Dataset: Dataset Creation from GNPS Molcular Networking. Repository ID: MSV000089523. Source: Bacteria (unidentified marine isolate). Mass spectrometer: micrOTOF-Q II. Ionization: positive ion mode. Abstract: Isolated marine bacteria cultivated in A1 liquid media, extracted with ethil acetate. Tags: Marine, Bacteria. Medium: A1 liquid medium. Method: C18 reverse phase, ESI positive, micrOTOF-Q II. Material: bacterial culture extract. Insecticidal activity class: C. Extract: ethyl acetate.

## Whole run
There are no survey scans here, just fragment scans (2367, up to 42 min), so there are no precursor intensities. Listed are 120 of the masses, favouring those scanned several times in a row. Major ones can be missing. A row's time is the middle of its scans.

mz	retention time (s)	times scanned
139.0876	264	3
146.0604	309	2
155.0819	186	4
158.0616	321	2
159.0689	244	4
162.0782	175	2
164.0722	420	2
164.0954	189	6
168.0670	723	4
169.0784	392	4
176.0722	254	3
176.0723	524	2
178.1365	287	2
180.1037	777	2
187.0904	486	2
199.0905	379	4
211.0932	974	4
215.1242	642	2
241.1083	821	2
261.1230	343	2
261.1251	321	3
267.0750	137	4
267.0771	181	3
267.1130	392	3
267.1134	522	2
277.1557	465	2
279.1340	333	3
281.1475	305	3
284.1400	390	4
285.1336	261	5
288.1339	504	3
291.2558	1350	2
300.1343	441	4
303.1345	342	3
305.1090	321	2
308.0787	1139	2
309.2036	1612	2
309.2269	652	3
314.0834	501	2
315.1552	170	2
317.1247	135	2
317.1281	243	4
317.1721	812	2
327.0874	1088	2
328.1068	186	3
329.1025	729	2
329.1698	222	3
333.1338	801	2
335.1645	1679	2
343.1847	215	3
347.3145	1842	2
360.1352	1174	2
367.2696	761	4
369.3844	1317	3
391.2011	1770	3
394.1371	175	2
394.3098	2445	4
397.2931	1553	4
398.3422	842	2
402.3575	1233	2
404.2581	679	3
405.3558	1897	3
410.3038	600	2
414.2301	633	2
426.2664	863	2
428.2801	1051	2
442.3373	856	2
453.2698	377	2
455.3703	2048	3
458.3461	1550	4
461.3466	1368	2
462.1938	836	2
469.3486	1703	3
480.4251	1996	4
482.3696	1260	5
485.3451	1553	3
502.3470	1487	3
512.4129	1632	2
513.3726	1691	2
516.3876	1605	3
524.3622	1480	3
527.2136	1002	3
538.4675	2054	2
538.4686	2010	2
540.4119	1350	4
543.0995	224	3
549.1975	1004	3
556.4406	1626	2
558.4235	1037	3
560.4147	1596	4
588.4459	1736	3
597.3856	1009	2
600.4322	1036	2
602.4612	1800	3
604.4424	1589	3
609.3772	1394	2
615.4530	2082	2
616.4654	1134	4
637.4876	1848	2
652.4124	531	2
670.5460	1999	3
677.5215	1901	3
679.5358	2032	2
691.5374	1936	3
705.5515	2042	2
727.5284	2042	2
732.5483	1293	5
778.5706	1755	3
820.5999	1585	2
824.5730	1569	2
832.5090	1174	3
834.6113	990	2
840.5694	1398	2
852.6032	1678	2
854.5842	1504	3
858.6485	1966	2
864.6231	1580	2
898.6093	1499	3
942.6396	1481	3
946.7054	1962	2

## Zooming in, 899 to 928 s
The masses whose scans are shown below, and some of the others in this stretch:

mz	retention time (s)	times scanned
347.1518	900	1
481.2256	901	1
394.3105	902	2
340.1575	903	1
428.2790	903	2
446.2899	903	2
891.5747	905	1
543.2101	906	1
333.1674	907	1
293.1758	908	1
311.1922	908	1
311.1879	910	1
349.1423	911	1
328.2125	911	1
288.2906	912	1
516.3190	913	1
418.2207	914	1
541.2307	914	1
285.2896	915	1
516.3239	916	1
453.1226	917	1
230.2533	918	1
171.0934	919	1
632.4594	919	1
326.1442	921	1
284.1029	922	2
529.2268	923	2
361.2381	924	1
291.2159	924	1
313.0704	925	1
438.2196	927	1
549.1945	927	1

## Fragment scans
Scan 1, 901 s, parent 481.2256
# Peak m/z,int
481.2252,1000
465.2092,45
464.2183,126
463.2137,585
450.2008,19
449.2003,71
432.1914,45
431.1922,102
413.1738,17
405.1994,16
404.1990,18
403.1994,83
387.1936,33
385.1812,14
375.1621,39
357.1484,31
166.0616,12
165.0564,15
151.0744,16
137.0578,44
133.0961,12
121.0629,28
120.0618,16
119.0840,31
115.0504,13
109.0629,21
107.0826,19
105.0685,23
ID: Losses from the precursor: H2O to 463.2137, CH4O to 449.2003. Ranked ion formulas (unconfirmed): C26H30FN4O4+, score 0.20.

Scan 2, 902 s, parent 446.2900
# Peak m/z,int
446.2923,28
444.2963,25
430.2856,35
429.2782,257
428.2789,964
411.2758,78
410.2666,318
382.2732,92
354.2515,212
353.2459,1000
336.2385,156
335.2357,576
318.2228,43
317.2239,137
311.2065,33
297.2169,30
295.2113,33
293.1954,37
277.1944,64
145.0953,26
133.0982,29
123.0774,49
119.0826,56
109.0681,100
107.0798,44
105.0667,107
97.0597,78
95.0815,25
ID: Likely formula C26H39NO5 ([M+H]+, ion C26H40NO5+). Class: Steroids and steroid derivatives.
Annotated peaks:
- 317.2239 C24H29+
- 335.2357 C24H31O+
- 353.2459 C24H33O2+
- 382.2732 C25H36NO2+
- 410.2666 C26H36NO3+
- 428.2789 C26H38NO4+
- 446.2923 precursor

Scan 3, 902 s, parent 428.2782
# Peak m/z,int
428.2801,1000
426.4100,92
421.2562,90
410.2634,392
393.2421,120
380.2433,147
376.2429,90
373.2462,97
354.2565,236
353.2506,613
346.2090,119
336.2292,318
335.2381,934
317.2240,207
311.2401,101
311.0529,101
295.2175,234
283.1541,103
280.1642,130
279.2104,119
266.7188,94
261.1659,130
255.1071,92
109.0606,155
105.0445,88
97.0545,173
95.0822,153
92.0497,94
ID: Comes out with scan 2, and the two masses fit one molecule, C26H39NO5, as [M+H]+ there and [M+H-H2O]+ here. Without that clue: Losses from the precursor: H2O to 410.2634, H2O + NH3 to 393.2421.

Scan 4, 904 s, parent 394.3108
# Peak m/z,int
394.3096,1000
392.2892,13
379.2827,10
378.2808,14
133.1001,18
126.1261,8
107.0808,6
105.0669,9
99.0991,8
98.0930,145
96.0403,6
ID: Ion formula C27H40NO+; adduct and structure open.

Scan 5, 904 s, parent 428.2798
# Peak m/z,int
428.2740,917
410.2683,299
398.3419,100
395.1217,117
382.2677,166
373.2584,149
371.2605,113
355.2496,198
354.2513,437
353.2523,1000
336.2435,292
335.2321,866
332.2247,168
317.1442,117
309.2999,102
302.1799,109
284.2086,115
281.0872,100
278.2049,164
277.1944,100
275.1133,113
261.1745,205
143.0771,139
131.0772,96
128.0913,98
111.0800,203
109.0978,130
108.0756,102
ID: Elutes with scan 2, and the two masses fit one molecule, C26H39NO5, as [M+H]+ there and [M+H-H2O]+ here. So this ion is probably C26H38NO4+.
Annotated peaks:
- 111.0800 C7H11O+
- 277.1944 C21H25+
- 335.2321 C24H31O+
- 371.2605 C24H35O3+
- 382.2677 C25H36NO2+
- 410.2683 C26H36NO3+
- 428.2740 precursor

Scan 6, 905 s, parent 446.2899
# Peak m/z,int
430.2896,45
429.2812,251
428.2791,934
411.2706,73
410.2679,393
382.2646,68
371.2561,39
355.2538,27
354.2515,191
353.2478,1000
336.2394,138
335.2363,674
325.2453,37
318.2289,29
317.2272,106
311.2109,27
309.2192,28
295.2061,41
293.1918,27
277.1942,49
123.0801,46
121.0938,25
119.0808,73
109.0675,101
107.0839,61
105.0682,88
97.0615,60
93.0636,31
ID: Likely formula C26H39NO5 ([M+H]+, ion C26H40NO5+).
Annotated peaks:
- 105.0682 C8H9+
- 107.0839 C8H11+
- 123.0801 C8H11O+
- 295.2061 C21H27O+
- 335.2363 C24H31O+
- 353.2478 C24H33O2+
- 410.2679 C26H36NO3+
- 428.2791 C26H38NO4+

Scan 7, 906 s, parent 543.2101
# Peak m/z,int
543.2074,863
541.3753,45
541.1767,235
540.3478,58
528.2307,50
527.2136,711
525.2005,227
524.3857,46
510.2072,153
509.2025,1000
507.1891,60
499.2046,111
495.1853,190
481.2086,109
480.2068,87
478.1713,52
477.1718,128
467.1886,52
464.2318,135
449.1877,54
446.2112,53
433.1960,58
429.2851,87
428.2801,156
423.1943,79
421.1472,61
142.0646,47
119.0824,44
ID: Losses from the precursor: H2O to 525.2005. Ranked ion formulas (unconfirmed): C29H32N2NaO7+, score 0.77; C23H35N4O9S+, score 0.11. The first would be C29H32N2O7 as [M+Na]+. Assuming C29H32N2NaO7+: assigned ions: 525.2005 C29H30N2NaO6+, 495.1853 C28H28N2NaO5+, 481.2086 C28H30N2NaO4+, 467.1886 C27H28N2NaO4+, 142.0646 C10H8N+.

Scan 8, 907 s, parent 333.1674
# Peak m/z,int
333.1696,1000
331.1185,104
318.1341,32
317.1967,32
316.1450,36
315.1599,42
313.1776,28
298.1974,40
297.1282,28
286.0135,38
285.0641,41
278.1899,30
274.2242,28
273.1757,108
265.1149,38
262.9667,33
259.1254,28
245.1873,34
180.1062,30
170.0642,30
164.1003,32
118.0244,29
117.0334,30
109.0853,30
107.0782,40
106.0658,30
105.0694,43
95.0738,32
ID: Ion formula probably C17H26NaO5+. Another ion of the same compound would help confirm this.

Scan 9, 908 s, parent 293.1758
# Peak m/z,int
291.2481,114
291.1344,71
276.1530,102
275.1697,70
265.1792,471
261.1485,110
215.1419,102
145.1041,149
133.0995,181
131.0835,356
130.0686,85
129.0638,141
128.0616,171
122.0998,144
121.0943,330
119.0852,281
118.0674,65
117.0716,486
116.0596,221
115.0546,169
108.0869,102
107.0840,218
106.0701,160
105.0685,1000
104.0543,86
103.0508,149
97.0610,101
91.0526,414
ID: Likely formula C17H24O4 ([M+H]+, ion C17H25O4+).
Annotated peaks:
- 91.0526 C7H7+
- 105.0685 C8H9+
- 107.0840 C8H11+
- 115.0546 C9H7+
- 119.0852 C9H11+
- 131.0835 C10H11+
- 133.0995 C10H13+
- 215.1419 C15H19O+
- 261.1485 C16H21O3+
- 265.1792 C16H25O3+

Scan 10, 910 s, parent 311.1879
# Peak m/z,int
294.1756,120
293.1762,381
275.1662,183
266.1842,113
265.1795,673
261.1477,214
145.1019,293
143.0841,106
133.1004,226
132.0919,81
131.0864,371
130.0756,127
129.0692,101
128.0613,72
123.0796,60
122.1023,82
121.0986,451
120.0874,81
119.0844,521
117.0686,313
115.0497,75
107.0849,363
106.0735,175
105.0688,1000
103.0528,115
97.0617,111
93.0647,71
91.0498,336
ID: Ion formula probably C17H27O5+. Another ion of the same compound would help confirm this.
Annotated peaks:
- 103.0528 C8H7+
- 105.0688 C8H9+
- 107.0849 C8H11+
- 117.0686 C9H9+
- 119.0844 C9H11+
- 123.0796 C8H11O+
- 129.0692 C10H9+
- 131.0864 C10H11+
- 133.1004 C10H13+
- 143.0841 C11H11+
- 145.1019 C11H13+
- 261.1477 C16H21O3+
- 265.1795 C16H25O3+
- 293.1762 C17H25O4+

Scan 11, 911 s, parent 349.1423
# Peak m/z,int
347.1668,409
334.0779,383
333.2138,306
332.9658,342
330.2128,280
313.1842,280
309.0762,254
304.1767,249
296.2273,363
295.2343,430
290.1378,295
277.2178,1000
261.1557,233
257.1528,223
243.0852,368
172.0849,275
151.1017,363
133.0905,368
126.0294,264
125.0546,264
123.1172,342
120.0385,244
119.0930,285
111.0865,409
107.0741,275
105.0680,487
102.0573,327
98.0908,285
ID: Ion formula probably C17H26KO5+. Another ion of the same compound would help confirm this. Much of the strong signal is not assigned to this ion.

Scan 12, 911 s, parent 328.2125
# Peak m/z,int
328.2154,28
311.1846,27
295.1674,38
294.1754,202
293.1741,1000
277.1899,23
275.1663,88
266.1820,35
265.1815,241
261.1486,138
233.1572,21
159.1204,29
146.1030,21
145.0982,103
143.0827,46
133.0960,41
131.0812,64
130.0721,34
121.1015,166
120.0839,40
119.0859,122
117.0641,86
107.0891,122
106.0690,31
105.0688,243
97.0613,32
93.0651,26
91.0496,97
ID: Ion formula probably C17H30NO5+.
Possible structures for C17H26O5 [M+NH4]+ (probability):
- 10% Portentol, CC1OC2(C(C)C(O)C1C)C(C)C1OC(=O)C2(C)C(=O)C1C
- 90% other
Annotated peaks:
- 105.0688 C8H9+
- 119.0859 C9H11+
- 121.1015 C9H13+
- 261.1486 C16H21O3+
- 265.1815 C16H25O3+
- 293.1741 C17H25O4+

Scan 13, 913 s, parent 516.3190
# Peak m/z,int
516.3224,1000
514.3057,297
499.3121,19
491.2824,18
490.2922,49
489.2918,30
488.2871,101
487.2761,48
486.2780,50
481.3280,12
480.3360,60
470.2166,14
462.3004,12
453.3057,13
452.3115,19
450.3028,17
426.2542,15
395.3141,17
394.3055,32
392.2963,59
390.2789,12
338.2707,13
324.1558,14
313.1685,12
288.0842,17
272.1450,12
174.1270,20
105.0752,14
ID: Losses from the precursor: C2H4 to 488.2871, HCl to 480.3360.

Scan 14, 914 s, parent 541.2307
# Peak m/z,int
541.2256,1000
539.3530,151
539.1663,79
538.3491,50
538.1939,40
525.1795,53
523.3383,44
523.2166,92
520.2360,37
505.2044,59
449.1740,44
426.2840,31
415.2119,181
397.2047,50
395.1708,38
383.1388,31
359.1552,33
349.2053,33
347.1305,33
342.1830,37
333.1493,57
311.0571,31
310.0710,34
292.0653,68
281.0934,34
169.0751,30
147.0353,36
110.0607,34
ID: Losses from the precursor: H2O to 523.2166, 2 H2O to 505.2044, C6H10O4 to 395.1708.

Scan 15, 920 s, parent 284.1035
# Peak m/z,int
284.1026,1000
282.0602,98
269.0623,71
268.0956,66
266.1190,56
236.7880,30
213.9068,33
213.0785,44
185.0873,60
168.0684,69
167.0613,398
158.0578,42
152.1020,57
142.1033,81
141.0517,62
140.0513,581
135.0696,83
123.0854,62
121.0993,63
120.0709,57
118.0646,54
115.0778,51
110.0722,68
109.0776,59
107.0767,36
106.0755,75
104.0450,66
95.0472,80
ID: Ion formula C15H14N3O3+; adduct and structure open. A better scan would help confirm this.

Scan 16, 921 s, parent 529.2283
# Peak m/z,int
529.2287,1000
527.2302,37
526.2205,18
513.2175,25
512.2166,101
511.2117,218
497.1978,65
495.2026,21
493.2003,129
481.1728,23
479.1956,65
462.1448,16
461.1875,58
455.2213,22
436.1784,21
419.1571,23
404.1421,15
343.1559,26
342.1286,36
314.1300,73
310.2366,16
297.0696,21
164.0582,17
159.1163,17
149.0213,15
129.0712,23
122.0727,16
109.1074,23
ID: Losses from the precursor: H2O to 511.2117, CH4O to 497.1978, 2 H2O to 493.2003, C2H2O3 to 455.2213.

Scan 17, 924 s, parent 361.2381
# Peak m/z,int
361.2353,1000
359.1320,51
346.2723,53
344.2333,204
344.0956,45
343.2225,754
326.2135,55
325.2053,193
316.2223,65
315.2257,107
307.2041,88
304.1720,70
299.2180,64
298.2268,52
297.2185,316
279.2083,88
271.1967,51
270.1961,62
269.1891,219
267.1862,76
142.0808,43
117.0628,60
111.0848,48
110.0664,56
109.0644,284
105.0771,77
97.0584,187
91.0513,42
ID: Likely formula C22H32O4 ([M+H]+, ion C22H33O4+).
Possible structures for C22H32O4 [M+H]+ (probability):
- 38% 9alpha-hydroxy-3-oxo-23,24-bisnorchol-4-en-22-oate, CC(C(=O)O)C1CCC2C3CCC4=CC(=O)CCC4(C)C3(O)CCC12C
- 62% other
Annotated peaks:
- 109.0644 C7H9O+
- 269.1891 C19H25O+
- 279.2083 C21H27+
- 297.2185 C21H29O+
- 307.2041 C22H27O+
- 343.2225 C22H31O3+
- 361.2353 precursor

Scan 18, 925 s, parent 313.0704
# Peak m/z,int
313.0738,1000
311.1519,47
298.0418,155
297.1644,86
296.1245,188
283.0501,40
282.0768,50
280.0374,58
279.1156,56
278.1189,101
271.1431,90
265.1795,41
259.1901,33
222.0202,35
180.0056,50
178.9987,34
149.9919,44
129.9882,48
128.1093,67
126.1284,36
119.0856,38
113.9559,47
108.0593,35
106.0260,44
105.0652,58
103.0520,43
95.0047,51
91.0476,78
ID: Not annotated.

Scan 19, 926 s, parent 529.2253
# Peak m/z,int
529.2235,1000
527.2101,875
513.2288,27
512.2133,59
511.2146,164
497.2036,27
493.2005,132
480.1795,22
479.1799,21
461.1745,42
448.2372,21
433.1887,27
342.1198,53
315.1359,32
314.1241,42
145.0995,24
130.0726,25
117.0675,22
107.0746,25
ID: Losses from the precursor: H2O to 511.2146, 2 H2O to 493.2005. Ranked ion formulas (unconfirmed): C33H29N4O3+, score 0.12; C30H30FN4O4+, score 0.10.

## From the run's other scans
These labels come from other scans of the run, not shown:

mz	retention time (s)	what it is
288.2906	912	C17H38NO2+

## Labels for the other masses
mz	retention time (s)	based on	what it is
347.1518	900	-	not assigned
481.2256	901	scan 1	not assigned
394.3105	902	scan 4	probably C27H40NO+
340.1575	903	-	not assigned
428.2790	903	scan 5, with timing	probably [M+H-H2O]+ of the molecule that gives 446.2899 (C26H39NO5)
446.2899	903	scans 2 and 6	probably C26H39NO5 [M+H]+
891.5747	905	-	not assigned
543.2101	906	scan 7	not assigned
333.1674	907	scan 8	tentatively C17H26NaO5+
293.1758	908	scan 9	probably C17H24O4 [M+H]+
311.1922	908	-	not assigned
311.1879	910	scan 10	tentatively C17H27O5+
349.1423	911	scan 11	tentatively C17H26KO5+ (the spectrum may be mixed)
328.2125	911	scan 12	tentatively C17H30NO5+
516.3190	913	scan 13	not assigned
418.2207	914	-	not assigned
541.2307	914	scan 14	not assigned
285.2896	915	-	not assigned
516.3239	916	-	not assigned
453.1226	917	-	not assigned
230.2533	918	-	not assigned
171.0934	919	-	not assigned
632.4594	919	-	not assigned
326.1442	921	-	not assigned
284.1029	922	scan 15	probably C15H14N3O3+
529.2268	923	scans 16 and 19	not assigned
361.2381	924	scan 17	probably C22H32O4 [M+H]+
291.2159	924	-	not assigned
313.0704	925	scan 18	not assigned
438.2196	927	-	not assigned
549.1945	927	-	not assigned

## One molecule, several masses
- At 903 s, 2 masses probably come from one molecule, C26H39NO5: 446.2899 [M+H]+ and 428.2790 [M+H-H2O]+.